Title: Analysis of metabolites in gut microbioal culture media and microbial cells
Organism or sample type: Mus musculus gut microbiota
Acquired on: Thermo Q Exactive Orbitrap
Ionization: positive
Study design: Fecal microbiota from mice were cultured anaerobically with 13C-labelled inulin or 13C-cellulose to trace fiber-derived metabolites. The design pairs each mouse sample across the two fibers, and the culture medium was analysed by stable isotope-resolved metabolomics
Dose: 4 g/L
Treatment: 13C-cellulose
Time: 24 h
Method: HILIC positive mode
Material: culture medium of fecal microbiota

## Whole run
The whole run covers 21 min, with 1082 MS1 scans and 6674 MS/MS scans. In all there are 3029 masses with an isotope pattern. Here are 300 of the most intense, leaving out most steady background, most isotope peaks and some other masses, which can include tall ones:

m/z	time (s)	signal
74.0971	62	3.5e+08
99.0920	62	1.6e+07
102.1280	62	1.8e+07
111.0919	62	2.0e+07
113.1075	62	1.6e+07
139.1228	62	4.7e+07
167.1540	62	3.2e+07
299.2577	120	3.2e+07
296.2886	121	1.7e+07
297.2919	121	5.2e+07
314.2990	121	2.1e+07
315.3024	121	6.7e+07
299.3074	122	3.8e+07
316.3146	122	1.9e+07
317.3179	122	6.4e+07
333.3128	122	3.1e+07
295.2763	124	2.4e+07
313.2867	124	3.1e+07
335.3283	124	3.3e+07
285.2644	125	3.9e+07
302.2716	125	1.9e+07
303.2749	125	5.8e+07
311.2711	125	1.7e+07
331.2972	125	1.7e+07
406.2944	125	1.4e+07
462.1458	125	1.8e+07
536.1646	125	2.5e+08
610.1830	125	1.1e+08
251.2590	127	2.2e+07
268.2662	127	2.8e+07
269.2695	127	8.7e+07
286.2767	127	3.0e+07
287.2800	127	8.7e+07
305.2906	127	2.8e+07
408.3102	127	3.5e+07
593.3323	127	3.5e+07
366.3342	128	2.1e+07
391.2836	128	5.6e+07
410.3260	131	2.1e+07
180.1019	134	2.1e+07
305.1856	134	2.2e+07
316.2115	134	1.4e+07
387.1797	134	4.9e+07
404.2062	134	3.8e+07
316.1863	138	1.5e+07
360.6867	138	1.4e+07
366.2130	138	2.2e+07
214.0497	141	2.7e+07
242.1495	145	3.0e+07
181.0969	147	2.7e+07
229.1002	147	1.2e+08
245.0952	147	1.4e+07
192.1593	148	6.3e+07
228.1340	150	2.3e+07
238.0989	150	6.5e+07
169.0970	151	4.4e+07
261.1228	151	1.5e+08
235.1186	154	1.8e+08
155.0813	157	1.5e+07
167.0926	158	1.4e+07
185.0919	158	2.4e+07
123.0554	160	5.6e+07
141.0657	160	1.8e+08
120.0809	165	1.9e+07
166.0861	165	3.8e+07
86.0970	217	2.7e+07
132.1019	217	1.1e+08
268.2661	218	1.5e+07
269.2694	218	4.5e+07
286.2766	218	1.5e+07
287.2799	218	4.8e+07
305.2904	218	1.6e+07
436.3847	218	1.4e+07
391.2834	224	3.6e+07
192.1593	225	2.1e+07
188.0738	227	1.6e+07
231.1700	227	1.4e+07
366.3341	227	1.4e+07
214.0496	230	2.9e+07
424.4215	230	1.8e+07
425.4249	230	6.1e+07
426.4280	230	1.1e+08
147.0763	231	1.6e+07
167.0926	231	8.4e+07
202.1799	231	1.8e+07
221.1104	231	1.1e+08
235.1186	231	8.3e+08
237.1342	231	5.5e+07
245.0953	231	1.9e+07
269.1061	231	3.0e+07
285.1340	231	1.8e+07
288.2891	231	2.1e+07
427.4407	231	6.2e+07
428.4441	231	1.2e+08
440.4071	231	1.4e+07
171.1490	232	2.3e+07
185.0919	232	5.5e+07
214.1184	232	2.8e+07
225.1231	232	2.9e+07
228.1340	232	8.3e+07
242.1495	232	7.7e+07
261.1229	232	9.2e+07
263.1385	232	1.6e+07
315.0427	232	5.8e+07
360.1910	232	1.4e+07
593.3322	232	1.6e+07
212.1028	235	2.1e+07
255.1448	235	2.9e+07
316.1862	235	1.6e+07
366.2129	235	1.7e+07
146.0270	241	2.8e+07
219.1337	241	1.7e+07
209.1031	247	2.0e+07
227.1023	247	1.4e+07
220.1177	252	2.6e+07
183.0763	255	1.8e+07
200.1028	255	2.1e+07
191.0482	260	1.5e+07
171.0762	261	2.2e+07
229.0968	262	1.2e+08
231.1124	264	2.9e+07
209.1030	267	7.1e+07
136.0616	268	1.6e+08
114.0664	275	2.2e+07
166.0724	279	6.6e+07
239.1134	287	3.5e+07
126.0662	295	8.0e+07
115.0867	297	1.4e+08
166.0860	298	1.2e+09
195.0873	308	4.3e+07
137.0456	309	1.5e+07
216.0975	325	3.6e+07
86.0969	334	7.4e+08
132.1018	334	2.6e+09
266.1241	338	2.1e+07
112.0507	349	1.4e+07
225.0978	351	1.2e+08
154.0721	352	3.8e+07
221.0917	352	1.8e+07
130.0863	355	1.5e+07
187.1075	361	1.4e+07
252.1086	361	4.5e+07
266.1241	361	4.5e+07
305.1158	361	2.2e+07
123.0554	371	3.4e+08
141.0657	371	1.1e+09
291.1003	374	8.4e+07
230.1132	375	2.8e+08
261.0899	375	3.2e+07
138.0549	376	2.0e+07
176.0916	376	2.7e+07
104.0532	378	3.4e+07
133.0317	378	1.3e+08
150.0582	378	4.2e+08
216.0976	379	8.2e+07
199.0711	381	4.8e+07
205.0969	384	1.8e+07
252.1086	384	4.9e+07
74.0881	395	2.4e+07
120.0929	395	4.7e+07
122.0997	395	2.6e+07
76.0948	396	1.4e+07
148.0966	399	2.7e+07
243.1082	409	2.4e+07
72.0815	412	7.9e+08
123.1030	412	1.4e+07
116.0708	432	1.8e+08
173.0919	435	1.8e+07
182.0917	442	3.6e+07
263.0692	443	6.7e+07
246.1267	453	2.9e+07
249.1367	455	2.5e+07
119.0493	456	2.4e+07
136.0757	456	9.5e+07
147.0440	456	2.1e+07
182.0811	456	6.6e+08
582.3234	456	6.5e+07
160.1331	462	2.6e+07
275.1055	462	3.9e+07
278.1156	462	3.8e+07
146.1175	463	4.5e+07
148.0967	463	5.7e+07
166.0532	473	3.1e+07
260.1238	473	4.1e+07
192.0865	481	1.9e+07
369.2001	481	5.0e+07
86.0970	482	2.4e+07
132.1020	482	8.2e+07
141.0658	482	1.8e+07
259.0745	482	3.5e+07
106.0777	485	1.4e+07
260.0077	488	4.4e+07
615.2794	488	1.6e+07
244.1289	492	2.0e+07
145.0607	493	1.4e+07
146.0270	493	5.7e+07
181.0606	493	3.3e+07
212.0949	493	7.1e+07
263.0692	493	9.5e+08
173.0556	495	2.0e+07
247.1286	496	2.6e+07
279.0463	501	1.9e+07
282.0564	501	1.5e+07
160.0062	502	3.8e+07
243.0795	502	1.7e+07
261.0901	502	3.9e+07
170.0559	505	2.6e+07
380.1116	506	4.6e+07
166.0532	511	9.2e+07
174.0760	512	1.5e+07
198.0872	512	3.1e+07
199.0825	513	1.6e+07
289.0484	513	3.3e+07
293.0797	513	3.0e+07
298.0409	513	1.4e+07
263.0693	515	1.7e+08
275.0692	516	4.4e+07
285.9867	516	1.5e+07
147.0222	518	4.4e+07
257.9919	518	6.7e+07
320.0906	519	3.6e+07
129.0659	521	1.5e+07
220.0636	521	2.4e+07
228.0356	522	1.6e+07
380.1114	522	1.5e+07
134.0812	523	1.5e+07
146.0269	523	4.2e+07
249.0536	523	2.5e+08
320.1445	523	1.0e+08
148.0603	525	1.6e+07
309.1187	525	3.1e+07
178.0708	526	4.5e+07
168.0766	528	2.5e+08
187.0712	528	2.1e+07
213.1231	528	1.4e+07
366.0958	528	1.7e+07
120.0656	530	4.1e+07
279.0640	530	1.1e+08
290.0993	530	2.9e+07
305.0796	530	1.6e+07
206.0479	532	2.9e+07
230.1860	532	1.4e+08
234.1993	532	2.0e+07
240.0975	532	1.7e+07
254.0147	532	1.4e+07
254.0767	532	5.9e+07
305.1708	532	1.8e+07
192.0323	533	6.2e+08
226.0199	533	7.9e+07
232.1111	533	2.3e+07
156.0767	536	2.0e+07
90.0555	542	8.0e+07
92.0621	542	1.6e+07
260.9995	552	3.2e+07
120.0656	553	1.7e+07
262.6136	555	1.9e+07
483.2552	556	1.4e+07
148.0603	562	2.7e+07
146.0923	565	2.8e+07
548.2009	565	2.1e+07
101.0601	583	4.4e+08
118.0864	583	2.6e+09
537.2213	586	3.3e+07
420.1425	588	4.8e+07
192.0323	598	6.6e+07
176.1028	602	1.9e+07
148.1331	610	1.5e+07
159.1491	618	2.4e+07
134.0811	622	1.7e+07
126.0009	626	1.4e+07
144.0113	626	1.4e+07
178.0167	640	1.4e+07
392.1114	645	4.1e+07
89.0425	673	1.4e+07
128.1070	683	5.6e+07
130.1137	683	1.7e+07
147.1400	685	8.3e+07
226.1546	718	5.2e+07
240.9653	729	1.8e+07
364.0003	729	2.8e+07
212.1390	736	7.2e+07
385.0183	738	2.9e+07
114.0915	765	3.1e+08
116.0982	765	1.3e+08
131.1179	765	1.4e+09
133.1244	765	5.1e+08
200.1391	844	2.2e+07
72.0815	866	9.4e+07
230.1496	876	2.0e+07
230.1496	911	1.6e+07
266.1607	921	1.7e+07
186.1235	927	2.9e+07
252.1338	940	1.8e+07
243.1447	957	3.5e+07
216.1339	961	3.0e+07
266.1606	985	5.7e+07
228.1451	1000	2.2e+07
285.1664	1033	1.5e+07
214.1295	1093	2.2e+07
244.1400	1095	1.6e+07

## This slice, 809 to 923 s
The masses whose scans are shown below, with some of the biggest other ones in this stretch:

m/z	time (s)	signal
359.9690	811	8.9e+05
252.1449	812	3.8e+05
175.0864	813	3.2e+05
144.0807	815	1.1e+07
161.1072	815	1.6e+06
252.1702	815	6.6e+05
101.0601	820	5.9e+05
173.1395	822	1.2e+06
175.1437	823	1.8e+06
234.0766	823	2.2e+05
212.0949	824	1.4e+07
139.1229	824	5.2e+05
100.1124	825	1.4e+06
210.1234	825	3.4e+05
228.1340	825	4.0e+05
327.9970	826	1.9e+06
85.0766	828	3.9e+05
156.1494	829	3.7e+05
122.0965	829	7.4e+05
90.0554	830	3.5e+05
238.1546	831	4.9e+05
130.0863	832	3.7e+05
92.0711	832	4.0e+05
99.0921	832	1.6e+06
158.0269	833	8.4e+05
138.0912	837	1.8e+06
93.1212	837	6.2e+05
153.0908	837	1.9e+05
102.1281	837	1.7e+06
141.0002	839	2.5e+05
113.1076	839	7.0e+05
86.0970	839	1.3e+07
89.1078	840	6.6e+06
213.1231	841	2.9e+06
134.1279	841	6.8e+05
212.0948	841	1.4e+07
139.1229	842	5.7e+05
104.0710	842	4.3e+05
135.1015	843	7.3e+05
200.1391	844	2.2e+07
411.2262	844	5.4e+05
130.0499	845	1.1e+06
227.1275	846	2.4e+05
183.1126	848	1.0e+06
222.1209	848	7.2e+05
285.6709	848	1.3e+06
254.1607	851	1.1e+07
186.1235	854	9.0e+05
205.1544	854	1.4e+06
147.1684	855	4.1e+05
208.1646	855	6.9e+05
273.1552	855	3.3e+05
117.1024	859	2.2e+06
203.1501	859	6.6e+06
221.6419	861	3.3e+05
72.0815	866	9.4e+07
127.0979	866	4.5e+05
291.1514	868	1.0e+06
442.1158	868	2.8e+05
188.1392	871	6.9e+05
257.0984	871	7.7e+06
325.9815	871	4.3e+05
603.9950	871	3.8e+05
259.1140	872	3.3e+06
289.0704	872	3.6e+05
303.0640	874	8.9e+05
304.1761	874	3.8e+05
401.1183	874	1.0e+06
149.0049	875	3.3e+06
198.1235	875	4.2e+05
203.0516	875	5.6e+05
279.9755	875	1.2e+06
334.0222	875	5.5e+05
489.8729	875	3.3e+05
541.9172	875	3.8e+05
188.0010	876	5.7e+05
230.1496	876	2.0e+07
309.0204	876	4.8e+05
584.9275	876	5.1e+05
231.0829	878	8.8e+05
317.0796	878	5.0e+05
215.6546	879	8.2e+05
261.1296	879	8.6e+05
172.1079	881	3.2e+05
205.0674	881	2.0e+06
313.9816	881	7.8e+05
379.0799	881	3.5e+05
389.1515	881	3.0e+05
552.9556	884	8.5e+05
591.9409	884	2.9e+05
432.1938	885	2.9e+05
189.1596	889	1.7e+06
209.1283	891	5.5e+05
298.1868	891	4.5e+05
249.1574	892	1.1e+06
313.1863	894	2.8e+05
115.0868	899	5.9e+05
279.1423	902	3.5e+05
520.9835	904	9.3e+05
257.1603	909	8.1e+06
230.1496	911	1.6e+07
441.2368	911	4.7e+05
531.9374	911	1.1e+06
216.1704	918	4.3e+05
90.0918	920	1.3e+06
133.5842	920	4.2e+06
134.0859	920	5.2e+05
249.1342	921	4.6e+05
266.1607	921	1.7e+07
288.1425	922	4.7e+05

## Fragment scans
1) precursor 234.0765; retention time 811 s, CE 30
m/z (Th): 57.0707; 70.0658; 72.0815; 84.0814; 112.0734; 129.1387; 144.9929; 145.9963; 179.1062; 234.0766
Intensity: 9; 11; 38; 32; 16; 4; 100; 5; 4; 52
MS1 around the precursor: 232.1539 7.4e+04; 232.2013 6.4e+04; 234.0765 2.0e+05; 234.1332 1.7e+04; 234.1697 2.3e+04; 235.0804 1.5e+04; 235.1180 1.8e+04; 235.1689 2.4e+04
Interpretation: Likely formula C7H17NO4S ([M+Na]+, ion C7H17NNaO4S+). Likely class: Organic sulfonic acids and derivatives.
Candidates for C7H17NO4S [M+Na]+, with the chance of each:
- C[N+](C)(CCO)CCCS(=O)(=O)[O-] (40%)
- CCN(CCO)CCCS(=O)(=O)O (in silico) (4%)
- something else (56%)
Annotated peaks:
- 57.0707 = C4H9+
- 70.0658 = C4H8N+
- 72.0815 = C4H10N+
- 84.0814 = C5H10N+
- 112.0734 = C4H11NNaO+
- 144.9929 = C3H6NaO3S+ (C4H11NO lost)
- 234.0766 = precursor

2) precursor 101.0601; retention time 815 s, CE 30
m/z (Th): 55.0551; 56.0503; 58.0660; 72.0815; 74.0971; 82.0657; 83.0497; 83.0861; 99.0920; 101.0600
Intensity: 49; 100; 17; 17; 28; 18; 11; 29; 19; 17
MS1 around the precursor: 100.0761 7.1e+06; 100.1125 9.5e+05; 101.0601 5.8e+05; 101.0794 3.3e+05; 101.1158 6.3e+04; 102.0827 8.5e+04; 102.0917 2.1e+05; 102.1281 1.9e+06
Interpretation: Likely formula C5H8O2 ([M+H]+, ion C5H9O2+).

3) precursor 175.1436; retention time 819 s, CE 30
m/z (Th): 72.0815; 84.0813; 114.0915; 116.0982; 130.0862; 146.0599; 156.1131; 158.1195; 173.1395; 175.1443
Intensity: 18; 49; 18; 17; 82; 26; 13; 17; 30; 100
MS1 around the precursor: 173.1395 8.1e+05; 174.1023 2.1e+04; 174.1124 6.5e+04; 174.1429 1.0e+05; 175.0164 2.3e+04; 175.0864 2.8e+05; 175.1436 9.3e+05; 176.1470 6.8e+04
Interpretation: Likely formula C8H18N2O2 ([M+H]+, ion C8H19N2O2+).
Annotated peaks:
- 72.0815 = C4H10N+
- 84.0813 = C5H10N+ (C3H9NO2 lost)
- 114.0915 = C6H12NO+ (C2H7NO lost)
- 130.0862 = C6H12NO2+ (C2H7N lost)
- 175.1443 = precursor

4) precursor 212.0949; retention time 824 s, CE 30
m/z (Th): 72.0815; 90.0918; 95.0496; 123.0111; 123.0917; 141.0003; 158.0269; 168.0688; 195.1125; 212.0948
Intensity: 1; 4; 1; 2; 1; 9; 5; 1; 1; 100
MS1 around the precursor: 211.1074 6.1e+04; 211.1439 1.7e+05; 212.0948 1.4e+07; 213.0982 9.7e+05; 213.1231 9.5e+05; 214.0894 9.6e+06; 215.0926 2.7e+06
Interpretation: Tentative composition C7H18NO4S+.

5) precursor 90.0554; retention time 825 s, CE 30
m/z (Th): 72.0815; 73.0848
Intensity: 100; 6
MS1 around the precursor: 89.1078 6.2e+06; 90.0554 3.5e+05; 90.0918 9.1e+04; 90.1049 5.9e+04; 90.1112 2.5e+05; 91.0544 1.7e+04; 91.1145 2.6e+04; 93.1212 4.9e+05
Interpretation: The ion is C3H8NO2+. Some main peaks are unassigned, so the spectrum may be mixed. The spectrum may be mixed.

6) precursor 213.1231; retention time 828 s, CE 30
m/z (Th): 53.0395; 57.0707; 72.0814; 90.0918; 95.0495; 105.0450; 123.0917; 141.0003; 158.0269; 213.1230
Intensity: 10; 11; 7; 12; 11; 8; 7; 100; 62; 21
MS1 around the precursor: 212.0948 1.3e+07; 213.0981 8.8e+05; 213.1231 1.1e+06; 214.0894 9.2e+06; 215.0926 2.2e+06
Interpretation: The ion is C10H17N2O3+. This ion alone may not settle the call.

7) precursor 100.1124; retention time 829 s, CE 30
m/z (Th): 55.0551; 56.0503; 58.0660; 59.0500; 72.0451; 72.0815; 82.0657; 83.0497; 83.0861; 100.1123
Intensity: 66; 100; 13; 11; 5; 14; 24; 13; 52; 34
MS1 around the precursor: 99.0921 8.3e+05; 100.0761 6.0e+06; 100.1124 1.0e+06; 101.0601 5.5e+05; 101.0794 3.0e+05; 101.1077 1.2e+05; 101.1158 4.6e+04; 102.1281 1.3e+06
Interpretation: Likely formula C6H13N ([M+H]+, ion C6H14N+). The spectrum may be mixed.
Candidates for C6H13N [M+H]+, with the chance of each:
- Hexamethyleneimine, C1CCCNCC1 (7%)
- 4-Methylpiperidine, CC1CCNCC1 (4%)
- something else (89%)
Annotated peaks:
- 55.0551 = C4H7+ (C2H7N lost)
- 56.0503 = C3H6N+ (C3H8 lost)
- 58.0660 = C3H8N+ (C3H6 lost)
- 72.0815 = C4H10N+ (C2H4 lost)
- 83.0861 = C6H11+ (NH3 lost)
- 100.1123 = precursor

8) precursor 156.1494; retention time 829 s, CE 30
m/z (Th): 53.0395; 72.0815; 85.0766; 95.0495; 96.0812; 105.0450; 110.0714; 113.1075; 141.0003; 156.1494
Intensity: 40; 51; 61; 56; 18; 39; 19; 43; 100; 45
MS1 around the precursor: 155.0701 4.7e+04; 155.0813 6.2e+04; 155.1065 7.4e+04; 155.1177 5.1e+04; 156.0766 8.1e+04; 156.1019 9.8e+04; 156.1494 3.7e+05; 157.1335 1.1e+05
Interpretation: Tentative composition C8H18N3+.
Annotated peaks:
- 53.0395 = C4H5+
- 72.0815 = C4H10N+ (C4H8N2 lost)
- 85.0766 = C4H9N2+ (C4H9N lost)
- 96.0812 = C6H10N+ (C2H8N2 lost)
- 113.1075 = C6H13N2+ (C2H5N lost)
- 156.1494 = precursor

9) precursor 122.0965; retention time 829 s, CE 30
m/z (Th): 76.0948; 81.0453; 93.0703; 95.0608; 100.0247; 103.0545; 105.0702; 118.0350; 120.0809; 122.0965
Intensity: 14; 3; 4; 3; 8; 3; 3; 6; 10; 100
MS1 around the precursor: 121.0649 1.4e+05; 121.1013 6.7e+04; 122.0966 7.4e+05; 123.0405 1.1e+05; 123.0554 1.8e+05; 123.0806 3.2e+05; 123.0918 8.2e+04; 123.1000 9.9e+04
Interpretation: Tentative composition C8H12N+. This ion alone may not settle the call.

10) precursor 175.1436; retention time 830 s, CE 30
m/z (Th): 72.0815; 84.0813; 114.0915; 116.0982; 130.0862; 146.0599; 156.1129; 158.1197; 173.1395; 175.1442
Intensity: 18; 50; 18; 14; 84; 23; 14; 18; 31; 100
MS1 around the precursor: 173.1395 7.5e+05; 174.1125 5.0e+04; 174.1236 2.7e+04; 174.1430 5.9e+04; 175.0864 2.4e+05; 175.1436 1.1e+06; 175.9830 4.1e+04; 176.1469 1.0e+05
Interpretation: Likely formula C8H18N2O2 ([M+H]+, ion C8H19N2O2+).
Annotated peaks:
- 72.0815 = C4H10N+
- 84.0813 = C5H10N+ (C3H9NO2 lost)
- 114.0915 = C6H12NO+ (C2H7NO lost)
- 130.0862 = C6H12NO2+ (C2H7N lost)
- 175.1442 = precursor

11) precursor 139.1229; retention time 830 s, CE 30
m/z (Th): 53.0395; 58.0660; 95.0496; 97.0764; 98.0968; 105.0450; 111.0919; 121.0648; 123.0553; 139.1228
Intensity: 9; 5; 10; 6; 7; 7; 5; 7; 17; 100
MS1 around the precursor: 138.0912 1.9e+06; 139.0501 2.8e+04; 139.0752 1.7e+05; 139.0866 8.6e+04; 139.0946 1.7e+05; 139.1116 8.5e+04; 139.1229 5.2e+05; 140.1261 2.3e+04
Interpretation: Tentative composition C8H15N2+. The spectrum may be mixed.

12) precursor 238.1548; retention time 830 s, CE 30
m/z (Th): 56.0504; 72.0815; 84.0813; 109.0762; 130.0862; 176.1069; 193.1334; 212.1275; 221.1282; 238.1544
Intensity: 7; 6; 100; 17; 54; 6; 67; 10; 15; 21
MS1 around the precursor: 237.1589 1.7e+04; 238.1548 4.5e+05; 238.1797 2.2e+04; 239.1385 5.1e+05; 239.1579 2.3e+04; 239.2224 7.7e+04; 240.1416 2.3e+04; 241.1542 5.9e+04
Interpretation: Likely formula C12H19N3O2 ([M+H]+, ion C12H20N3O2+). Likely class: Carboxylic acids and derivatives.
Candidates for C12H19N3O2 [M+H]+, with the chance of each:
- 2-amino-6-(pyridin-2-ylmethylamino)hexanoic acid, NC(CCCCNCc1ccccn1)C(=O)O (45%)
- 1H-azepin-2-yl (2S)-2,6-diaminohexanoate, NCCCCC(N)C(=O)OC1=CC=CC=CN1 (9%)
- 2-amino-6-(pyridin-3-ylmethylamino)hexanoic acid, NC(CCCCNCc1cccnc1)C(=O)O (8%)
- 2-amino-6-(4-aminoanilino)hexanoic acid, Nc1ccc(NCCCCC(N)C(=O)O)cc1 (7%)
- something else (31%)
Annotated peaks:
- 56.0504 = C3H6N+
- 72.0815 = C4H10N+
- 84.0813 = C5H10N+
- 109.0762 = C6H9N2+
- 130.0862 = C6H12NO2+
- 176.1069 = C11H14NO+ (CH6N2O lost)
- 193.1334 = C11H17N2O+ (CH3NO lost)
- 221.1282 = C12H17N2O2+ (NH3 lost)
- 238.1544 = precursor

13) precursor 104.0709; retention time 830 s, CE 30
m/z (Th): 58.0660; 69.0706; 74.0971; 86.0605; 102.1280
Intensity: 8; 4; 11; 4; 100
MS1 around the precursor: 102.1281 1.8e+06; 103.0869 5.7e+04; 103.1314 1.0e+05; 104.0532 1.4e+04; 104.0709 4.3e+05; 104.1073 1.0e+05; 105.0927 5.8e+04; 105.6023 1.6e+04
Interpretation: Tentative composition C4H10NO2+. Some main peaks are unassigned, so the spectrum may be mixed.

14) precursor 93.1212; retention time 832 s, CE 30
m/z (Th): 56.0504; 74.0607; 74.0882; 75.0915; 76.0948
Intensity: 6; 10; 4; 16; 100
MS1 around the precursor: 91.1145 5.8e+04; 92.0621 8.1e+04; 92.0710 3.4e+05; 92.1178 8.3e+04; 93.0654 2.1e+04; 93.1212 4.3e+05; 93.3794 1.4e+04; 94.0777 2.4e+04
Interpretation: Losses from the precursor: NH3 to 76.0948.

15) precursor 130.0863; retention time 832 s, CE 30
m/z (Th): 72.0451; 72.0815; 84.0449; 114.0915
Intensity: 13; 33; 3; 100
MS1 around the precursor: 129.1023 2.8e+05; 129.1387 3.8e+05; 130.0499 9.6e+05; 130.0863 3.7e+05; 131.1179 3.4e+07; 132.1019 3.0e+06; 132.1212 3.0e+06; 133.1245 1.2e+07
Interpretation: Likely formula C6H11NO2 ([M+H]+, ion C6H12NO2+). The spectrum may be mixed.

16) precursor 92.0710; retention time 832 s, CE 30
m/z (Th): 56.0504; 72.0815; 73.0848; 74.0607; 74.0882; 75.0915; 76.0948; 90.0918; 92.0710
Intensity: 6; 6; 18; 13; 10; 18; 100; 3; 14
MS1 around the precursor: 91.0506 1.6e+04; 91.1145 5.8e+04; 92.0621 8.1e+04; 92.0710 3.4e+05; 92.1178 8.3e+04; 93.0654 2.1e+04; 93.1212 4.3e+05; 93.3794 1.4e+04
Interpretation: Losses from the precursor: H2O to 74.0607. Low-mass fragments fit 74.0607 C3H8NO+.

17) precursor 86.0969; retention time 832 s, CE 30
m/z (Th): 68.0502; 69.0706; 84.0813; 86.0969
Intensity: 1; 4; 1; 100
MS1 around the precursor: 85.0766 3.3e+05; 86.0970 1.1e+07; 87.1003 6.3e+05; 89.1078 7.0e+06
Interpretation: The ion is C5H12N+.
Annotated peaks:
- 69.0706 = C5H9+ (NH3 lost)
- 86.0969 = precursor

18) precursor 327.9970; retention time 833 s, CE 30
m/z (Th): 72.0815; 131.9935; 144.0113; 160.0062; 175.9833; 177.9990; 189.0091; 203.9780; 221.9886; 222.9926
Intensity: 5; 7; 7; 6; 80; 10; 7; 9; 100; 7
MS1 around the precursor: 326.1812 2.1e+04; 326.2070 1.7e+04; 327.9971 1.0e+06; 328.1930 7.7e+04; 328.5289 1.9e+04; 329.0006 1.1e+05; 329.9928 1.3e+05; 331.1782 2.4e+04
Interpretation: Tentative composition C9H14NO6S3+.
Annotated peaks:
- 72.0815 = C4H10N+
- 144.0113 = C5H6NO2S+
- 160.0062 = C5H6NO3S+
- 175.9833 = C5H6NO2S2+
- 177.9990 = C5H8NO2S2+
- 203.9780 = C6H6NO3S2+
- 221.9886 = C6H8NO4S2+

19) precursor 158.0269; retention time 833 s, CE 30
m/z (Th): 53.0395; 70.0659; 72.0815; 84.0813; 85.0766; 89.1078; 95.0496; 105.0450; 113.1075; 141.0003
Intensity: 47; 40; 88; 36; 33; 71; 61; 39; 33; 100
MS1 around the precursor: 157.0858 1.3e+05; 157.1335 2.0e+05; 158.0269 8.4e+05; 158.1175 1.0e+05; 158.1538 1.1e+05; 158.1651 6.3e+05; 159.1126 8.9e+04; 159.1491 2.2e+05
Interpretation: Likely Benzenesulfonamide, NS(=O)(=O)c1ccccc1 or a close isomer (C6H7NO2S, [M+H]+). Some main peaks are unassigned, so the spectrum may be mixed. The spectrum may be mixed.

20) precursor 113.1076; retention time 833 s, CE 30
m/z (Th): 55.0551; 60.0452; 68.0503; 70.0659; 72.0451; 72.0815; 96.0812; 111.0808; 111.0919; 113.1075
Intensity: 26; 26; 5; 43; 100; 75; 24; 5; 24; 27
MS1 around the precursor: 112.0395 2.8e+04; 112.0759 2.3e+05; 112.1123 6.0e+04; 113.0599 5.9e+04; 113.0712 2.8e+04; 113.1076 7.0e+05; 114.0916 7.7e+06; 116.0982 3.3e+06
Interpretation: The ion is C6H13N2+.
Annotated peaks:
- 55.0551 = C4H7+ (C2H6N2 lost)
- 68.0503 = C4H6N+ (C2H7N lost)
- 70.0659 = C4H8N+ (C2H5N lost)
- 72.0815 = C4H10N+ (C2H3N lost)
- 96.0812 = C6H10N+ (NH3 lost)
- 113.1075 = precursor

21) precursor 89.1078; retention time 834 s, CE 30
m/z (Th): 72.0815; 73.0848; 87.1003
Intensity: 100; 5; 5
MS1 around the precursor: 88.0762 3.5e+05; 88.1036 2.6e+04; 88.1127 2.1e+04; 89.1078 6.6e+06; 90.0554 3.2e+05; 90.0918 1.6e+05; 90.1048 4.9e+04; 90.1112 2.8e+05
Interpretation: Likely formula C4H12N2 ([M+H]+, ion C4H13N2+). Likely class: Organonitrogen compounds.
Candidates for C4H12N2 [M+H]+, with the chance of each:
- Putrescine, NCCCCN (16%)
- 1,1-Dimethylethylenediamine, CN(C)CCN (5%)
- N-Ethylethylenediamine, CCNCCN (3%)
- something else (76%)
Annotated peaks:
- 72.0815 = C4H10N+ (NH3 lost)

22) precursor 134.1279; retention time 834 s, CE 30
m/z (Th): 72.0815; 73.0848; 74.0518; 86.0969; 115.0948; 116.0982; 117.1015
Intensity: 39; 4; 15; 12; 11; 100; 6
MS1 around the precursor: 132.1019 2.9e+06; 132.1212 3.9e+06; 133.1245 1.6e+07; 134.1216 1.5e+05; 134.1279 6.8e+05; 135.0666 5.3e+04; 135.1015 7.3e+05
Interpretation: Tentative composition C5H16N3O+. This ion alone may not settle the call. Some main peaks are unassigned, so the spectrum may be mixed.

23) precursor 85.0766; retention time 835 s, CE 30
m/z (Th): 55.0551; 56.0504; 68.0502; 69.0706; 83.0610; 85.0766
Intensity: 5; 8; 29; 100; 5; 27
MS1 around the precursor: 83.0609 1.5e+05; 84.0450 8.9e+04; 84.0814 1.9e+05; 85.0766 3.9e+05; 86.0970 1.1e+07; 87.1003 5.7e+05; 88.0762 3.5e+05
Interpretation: Tentative composition C4H9N2+. Some main peaks are unassigned, so the spectrum may be mixed.

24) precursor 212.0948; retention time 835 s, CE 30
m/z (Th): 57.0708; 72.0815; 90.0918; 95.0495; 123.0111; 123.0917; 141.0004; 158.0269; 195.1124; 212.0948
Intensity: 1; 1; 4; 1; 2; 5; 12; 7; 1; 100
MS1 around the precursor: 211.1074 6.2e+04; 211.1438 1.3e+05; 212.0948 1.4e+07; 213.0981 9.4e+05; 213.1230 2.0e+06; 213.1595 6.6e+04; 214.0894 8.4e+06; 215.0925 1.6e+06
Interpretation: Tentative composition C7H18NO4S+.

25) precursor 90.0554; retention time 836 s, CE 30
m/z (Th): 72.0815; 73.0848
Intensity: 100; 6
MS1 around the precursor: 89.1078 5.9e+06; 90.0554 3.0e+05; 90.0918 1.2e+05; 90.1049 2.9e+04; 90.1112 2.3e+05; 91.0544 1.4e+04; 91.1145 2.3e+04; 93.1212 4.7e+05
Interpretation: The ion is C3H8NO2+. Some main peaks are unassigned, so the spectrum may be mixed. The spectrum may be mixed.

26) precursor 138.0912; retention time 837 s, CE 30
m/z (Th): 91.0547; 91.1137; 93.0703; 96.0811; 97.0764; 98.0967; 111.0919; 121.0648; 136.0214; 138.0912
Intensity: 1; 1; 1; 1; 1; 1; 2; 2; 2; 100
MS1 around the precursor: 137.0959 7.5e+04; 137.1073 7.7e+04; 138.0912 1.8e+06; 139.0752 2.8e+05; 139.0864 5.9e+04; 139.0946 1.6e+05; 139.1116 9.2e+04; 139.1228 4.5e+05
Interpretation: The ion is C8H12NO+.

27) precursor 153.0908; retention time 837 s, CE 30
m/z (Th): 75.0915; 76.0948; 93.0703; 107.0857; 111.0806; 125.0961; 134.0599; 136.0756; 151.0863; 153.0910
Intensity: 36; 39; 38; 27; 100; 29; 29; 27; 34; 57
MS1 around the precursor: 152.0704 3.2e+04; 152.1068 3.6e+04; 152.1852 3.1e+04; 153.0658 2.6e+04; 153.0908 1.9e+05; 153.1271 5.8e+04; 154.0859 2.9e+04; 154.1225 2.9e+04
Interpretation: The ion is C9H13O2+.
Annotated peaks:
- 93.0703 = C7H9+ (C2H4O2 lost)
- 107.0857 = C8H11+ (CH2O2 lost)
- 111.0806 = C7H11O+ (C2H2O lost)
- 125.0961 = C8H13O+ (CO lost)
- 153.0910 = precursor

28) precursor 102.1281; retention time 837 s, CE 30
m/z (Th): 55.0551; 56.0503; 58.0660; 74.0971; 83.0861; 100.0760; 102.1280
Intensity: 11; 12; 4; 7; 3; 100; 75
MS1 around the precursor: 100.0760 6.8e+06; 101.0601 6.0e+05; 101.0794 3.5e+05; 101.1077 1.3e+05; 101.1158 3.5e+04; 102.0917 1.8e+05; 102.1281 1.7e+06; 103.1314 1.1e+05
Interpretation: Tentative composition C6H16N+.

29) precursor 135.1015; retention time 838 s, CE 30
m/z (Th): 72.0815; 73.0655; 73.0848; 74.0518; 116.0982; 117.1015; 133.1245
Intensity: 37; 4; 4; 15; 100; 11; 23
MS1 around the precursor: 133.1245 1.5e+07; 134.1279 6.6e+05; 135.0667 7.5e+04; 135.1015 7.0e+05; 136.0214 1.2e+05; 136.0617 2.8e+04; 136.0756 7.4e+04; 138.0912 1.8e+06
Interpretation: Likely formula C6H14O3 ([M+H]+, ion C6H15O3+). Some main peaks are unassigned, so the spectrum may be mixed.

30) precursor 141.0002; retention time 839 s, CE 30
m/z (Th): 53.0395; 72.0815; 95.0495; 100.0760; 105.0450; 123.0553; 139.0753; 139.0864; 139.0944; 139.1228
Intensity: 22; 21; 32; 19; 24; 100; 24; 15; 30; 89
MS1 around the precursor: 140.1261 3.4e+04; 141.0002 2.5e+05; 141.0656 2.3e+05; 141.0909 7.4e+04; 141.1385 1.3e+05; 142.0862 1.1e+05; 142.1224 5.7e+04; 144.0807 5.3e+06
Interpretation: Low-mass fragments fit 53.0395 C4H5+. The spectrum may be mixed.

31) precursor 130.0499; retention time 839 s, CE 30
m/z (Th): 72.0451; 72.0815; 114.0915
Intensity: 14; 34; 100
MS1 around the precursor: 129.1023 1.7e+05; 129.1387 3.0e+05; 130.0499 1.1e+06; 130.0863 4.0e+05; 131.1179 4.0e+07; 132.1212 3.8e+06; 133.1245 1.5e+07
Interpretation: Tentative composition C5H8NO3+. A better scan would help confirm this. Some main peaks are unassigned, so the spectrum may be mixed.

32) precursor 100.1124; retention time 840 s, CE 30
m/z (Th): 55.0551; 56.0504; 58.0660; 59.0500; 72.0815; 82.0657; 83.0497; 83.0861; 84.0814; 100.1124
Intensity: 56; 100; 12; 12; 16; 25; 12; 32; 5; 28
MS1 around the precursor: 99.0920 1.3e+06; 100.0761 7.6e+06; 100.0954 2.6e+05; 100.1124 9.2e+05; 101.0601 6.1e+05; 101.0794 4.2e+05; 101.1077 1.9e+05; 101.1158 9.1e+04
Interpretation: Likely formula C6H13N ([M+H]+, ion C6H14N+). The spectrum may be mixed.
Candidates for C6H13N [M+H]+, with the chance of each:
- Hexamethyleneimine, C1CCCNCC1 (7%)
- 4-Methylpiperidine, CC1CCNCC1 (4%)
- something else (89%)
Annotated peaks:
- 55.0551 = C4H7+ (C2H7N lost)
- 56.0504 = C3H6N+ (C3H8 lost)
- 58.0660 = C3H8N+ (C3H6 lost)
- 72.0815 = C4H10N+ (C2H4 lost)
- 83.0861 = C6H11+ (NH3 lost)
- 84.0814 = C5H10N+ (CH4 lost)
- 100.1124 = precursor

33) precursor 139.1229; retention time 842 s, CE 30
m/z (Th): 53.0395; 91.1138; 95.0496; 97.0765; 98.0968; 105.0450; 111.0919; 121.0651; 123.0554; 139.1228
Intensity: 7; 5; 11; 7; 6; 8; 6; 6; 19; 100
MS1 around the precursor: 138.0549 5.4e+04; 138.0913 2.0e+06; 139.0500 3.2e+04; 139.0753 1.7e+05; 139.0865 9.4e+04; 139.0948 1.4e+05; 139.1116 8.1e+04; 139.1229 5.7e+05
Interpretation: Tentative composition C8H15N2+.

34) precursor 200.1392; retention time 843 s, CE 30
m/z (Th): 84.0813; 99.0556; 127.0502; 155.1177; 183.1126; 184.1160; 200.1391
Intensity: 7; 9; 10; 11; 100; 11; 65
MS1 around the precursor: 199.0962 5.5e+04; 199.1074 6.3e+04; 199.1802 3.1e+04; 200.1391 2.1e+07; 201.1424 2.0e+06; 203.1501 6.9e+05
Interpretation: The ion is C9H18N3O2+.
Candidates for C9H17N3O2 [M+H]+, with the chance of each:
- 3-(4-aminobutyl)-6-methylpiperazine-2,5-dione, CC1NC(=O)C(CCCCN)NC1=O (42%)
- something else (58%)
Annotated peaks:
- 84.0813 = C5H10N+
- 99.0556 = C4H7N2O+
- 127.0502 = C5H7N2O2+ (C4H11N lost)
- 155.1177 = C8H15N2O+ (CH3NO lost)
- 183.1126 = C9H15N2O2+ (NH3 lost)
- 200.1391 = precursor

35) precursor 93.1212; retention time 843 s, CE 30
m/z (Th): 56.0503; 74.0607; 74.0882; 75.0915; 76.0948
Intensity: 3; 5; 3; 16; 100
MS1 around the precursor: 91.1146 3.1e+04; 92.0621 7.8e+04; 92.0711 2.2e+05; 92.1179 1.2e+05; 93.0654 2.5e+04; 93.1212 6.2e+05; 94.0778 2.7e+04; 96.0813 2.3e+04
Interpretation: Losses from the precursor: NH3 to 76.0948.

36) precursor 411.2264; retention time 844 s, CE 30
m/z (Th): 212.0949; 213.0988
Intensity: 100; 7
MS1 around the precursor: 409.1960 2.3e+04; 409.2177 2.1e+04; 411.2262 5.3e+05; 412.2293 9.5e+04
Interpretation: Ranked ion formulas (unconfirmed): C24H31N2O4+, score 0.15.

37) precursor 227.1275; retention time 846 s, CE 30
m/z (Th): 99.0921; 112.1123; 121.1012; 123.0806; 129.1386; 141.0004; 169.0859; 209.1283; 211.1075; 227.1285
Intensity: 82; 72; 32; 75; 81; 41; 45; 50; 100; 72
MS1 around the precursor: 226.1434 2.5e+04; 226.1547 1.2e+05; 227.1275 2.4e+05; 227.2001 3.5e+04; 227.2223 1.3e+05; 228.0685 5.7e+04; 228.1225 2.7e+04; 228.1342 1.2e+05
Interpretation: Low-mass fragments fit 121.1012 C9H13+, 99.0921 C5H11N2+.

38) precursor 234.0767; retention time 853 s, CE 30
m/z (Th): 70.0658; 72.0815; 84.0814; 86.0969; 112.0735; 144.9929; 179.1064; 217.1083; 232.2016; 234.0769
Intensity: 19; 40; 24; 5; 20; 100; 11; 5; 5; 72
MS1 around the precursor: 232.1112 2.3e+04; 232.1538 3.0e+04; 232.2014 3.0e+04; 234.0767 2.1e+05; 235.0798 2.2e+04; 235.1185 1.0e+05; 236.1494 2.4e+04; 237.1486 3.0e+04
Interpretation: Likely formula C7H17NO4S ([M+Na]+, ion C7H17NNaO4S+). Likely class: Organic sulfonic acids and derivatives.
Candidates for C7H17NO4S [M+Na]+, with the chance of each:
- C[N+](C)(CCO)CCCS(=O)(=O)[O-] (40%)
- CCN(CCO)CCCS(=O)(=O)O (in silico) (4%)
- something else (56%)
Annotated peaks:
- 70.0658 = C4H8N+
- 72.0815 = C4H10N+
- 84.0814 = C5H10N+
- 86.0969 = C5H12N+
- 112.0735 = C4H11NNaO+
- 144.9929 = C3H6NaO3S+ (C4H11NO lost)
- 234.0769 = precursor

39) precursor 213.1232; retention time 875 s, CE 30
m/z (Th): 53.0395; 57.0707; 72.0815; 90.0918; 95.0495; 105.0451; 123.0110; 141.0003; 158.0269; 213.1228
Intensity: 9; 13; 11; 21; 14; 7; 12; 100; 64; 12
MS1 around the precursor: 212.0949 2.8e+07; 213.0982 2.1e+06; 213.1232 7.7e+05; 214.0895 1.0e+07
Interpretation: The ion is C10H17N2O3+. This ion alone may not settle the call. The spectrum may be mixed.

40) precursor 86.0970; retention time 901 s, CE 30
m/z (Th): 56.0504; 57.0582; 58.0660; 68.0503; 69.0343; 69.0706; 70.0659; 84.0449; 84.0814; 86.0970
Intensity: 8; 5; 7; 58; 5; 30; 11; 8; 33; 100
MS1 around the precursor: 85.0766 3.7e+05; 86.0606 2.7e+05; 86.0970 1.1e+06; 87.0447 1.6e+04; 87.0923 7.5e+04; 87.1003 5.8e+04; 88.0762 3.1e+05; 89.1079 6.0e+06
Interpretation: Likely formula C5H11N ([M+H]+, ion C5H12N+).

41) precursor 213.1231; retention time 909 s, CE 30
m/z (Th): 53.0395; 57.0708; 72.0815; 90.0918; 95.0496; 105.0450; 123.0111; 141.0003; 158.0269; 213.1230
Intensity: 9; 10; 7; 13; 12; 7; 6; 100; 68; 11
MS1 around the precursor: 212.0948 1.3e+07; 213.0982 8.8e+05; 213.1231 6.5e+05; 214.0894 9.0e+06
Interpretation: The ion is C10H17N2O3+. This ion alone may not settle the call. The spectrum may be mixed.

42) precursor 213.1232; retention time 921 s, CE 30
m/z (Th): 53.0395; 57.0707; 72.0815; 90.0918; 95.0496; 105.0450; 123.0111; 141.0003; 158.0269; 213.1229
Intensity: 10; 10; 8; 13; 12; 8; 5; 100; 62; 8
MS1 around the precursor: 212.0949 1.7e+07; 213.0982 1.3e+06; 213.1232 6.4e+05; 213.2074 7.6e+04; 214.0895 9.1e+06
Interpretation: The ion is C10H17N2O3+. This ion alone may not settle the call. The spectrum may be mixed.

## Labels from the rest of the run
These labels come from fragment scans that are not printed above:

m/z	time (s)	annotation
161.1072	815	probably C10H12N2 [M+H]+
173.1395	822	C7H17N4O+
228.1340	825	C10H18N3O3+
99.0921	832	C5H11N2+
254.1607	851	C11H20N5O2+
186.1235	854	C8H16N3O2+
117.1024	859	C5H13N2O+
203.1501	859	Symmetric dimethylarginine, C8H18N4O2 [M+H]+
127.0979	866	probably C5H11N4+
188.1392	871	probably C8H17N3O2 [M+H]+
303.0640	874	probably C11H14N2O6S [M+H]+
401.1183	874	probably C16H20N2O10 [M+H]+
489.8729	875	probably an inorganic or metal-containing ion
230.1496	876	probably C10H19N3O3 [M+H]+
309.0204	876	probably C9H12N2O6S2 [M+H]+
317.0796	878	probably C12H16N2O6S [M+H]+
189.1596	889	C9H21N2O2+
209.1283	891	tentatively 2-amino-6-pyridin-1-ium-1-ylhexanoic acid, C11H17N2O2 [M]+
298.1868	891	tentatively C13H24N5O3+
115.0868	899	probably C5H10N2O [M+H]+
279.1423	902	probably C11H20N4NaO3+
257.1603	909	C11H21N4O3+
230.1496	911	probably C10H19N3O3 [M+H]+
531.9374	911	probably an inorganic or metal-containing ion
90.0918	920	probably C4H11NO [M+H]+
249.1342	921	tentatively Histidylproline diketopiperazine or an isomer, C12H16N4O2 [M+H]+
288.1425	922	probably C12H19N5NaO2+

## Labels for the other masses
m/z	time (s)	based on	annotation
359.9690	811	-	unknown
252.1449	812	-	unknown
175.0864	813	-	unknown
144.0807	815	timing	probably [M+H-NH3]+ of the molecule that gives 161.1072 (C10H12N2)
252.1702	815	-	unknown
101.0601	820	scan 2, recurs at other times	probably C5H8O2 [M+H]+ (perhaps background, or a peak's tail)
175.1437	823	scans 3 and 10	probably C8H18N2O2 [M+H]+
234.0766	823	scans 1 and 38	probably C7H17NO4S [M+Na]+
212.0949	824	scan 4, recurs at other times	tentatively C7H18NO4S+ (perhaps background, or a peak's tail)
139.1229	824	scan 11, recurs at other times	tentatively C8H15N2+ (the spectrum may be mixed) (perhaps background, or a peak's tail)
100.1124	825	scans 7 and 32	probably C6H13N [M+H]+ (the spectrum may be mixed)
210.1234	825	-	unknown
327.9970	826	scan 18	tentatively C9H14NO6S3+
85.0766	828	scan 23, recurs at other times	tentatively C4H9N2+ (the spectrum may be mixed) (perhaps background, or a peak's tail)
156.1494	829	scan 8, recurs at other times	tentatively C8H18N3+ (perhaps background, or a peak's tail)
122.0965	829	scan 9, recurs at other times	tentatively C8H12N+ (perhaps background, or a peak's tail)
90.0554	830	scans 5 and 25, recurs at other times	probably C3H8NO2+ (the spectrum may be mixed) (perhaps background, or a peak's tail)
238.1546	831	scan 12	probably C12H19N3O2 [M+H]+
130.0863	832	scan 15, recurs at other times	probably C6H11NO2 [M+H]+ (the spectrum may be mixed) (perhaps background, or a peak's tail)
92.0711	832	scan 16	unknown
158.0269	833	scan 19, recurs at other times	likely Benzenesulfonamide or an isomer, C6H7NO2S [M+H]+ (the spectrum may be mixed) (perhaps background, or a peak's tail)
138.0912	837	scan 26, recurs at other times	probably C8H12NO+ (perhaps background, or a peak's tail)
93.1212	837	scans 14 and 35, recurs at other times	unknown (perhaps background, or a peak's tail)
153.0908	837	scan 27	C9H13O2+
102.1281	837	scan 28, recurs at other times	tentatively C6H16N+ (perhaps background, or a peak's tail)
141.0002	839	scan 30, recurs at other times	unknown (perhaps background, or a peak's tail)
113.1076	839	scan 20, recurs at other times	C6H13N2+ (perhaps background, or a peak's tail)
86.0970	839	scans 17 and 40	probably C5H11N [M+H]+
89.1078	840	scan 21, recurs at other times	probably C4H12N2 [M+H]+ (perhaps background, or a peak's tail)
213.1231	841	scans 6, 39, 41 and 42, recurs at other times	probably C10H17N2O3+ (perhaps background, or a peak's tail)
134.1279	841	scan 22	tentatively C5H16N3O+ (the spectrum may be mixed)
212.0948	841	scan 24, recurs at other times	tentatively C7H18NO4S+ (perhaps background, or a peak's tail)
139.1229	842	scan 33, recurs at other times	tentatively C8H15N2+ (perhaps background, or a peak's tail)
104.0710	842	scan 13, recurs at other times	tentatively C4H10NO2+ (the spectrum may be mixed) (perhaps background, or a peak's tail)
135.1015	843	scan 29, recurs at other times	probably C6H14O3 [M+H]+ (the spectrum may be mixed) (perhaps background, or a peak's tail)
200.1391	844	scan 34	C9H18N3O2+, which with 222.1209 and 183.1126 fits [M+H]+ of C9H17N3O2
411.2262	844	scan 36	unknown
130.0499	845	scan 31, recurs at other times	tentatively C5H8NO3+ (the spectrum may be mixed) (perhaps background, or a peak's tail)
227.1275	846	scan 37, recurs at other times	unknown (perhaps background, or a peak's tail)
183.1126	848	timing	probably [M+H-NH3]+ of the molecule that gives 200.1391 (C9H17N3O2)
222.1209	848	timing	probably [M+Na]+ of the molecule that gives 200.1391 (C9H17N3O2)
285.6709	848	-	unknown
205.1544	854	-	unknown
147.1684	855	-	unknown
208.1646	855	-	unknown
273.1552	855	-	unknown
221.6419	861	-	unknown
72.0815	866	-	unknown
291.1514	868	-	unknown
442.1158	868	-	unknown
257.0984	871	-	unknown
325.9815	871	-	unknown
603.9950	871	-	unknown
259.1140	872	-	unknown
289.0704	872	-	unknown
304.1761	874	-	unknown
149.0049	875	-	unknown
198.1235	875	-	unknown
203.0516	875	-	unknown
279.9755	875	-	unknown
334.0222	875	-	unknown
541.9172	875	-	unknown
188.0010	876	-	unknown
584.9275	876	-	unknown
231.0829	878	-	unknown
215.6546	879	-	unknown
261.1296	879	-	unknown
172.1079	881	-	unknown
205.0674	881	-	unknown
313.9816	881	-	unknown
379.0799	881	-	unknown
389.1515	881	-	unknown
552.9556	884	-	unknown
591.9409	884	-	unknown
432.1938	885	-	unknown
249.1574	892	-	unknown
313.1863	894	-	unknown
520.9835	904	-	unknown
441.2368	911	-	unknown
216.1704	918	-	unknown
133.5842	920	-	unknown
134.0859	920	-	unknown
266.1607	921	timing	probably [M+NH4]+ of the molecule that gives 249.1342 (tentatively Histidylproline diketopiperazine or an isomer)

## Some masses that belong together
- At 815 s, 2 masses probably come from one molecule, C10H12N2: 161.1072 [M+H]+ and 144.0807 [M+H-NH3]+.
- At 844 s, 3 masses probably come from one molecule, C9H17N3O2: 200.1391 [M+H]+, 222.1209 [M+Na]+ and 183.1126 [M+H-NH3]+.
- At 921 s, 2 masses probably come from one molecule, tentatively Histidylproline diketopiperazine or an isomer (C12H16N4O2): 249.1342 [M+H]+ and 266.1607 [M+NH4]+.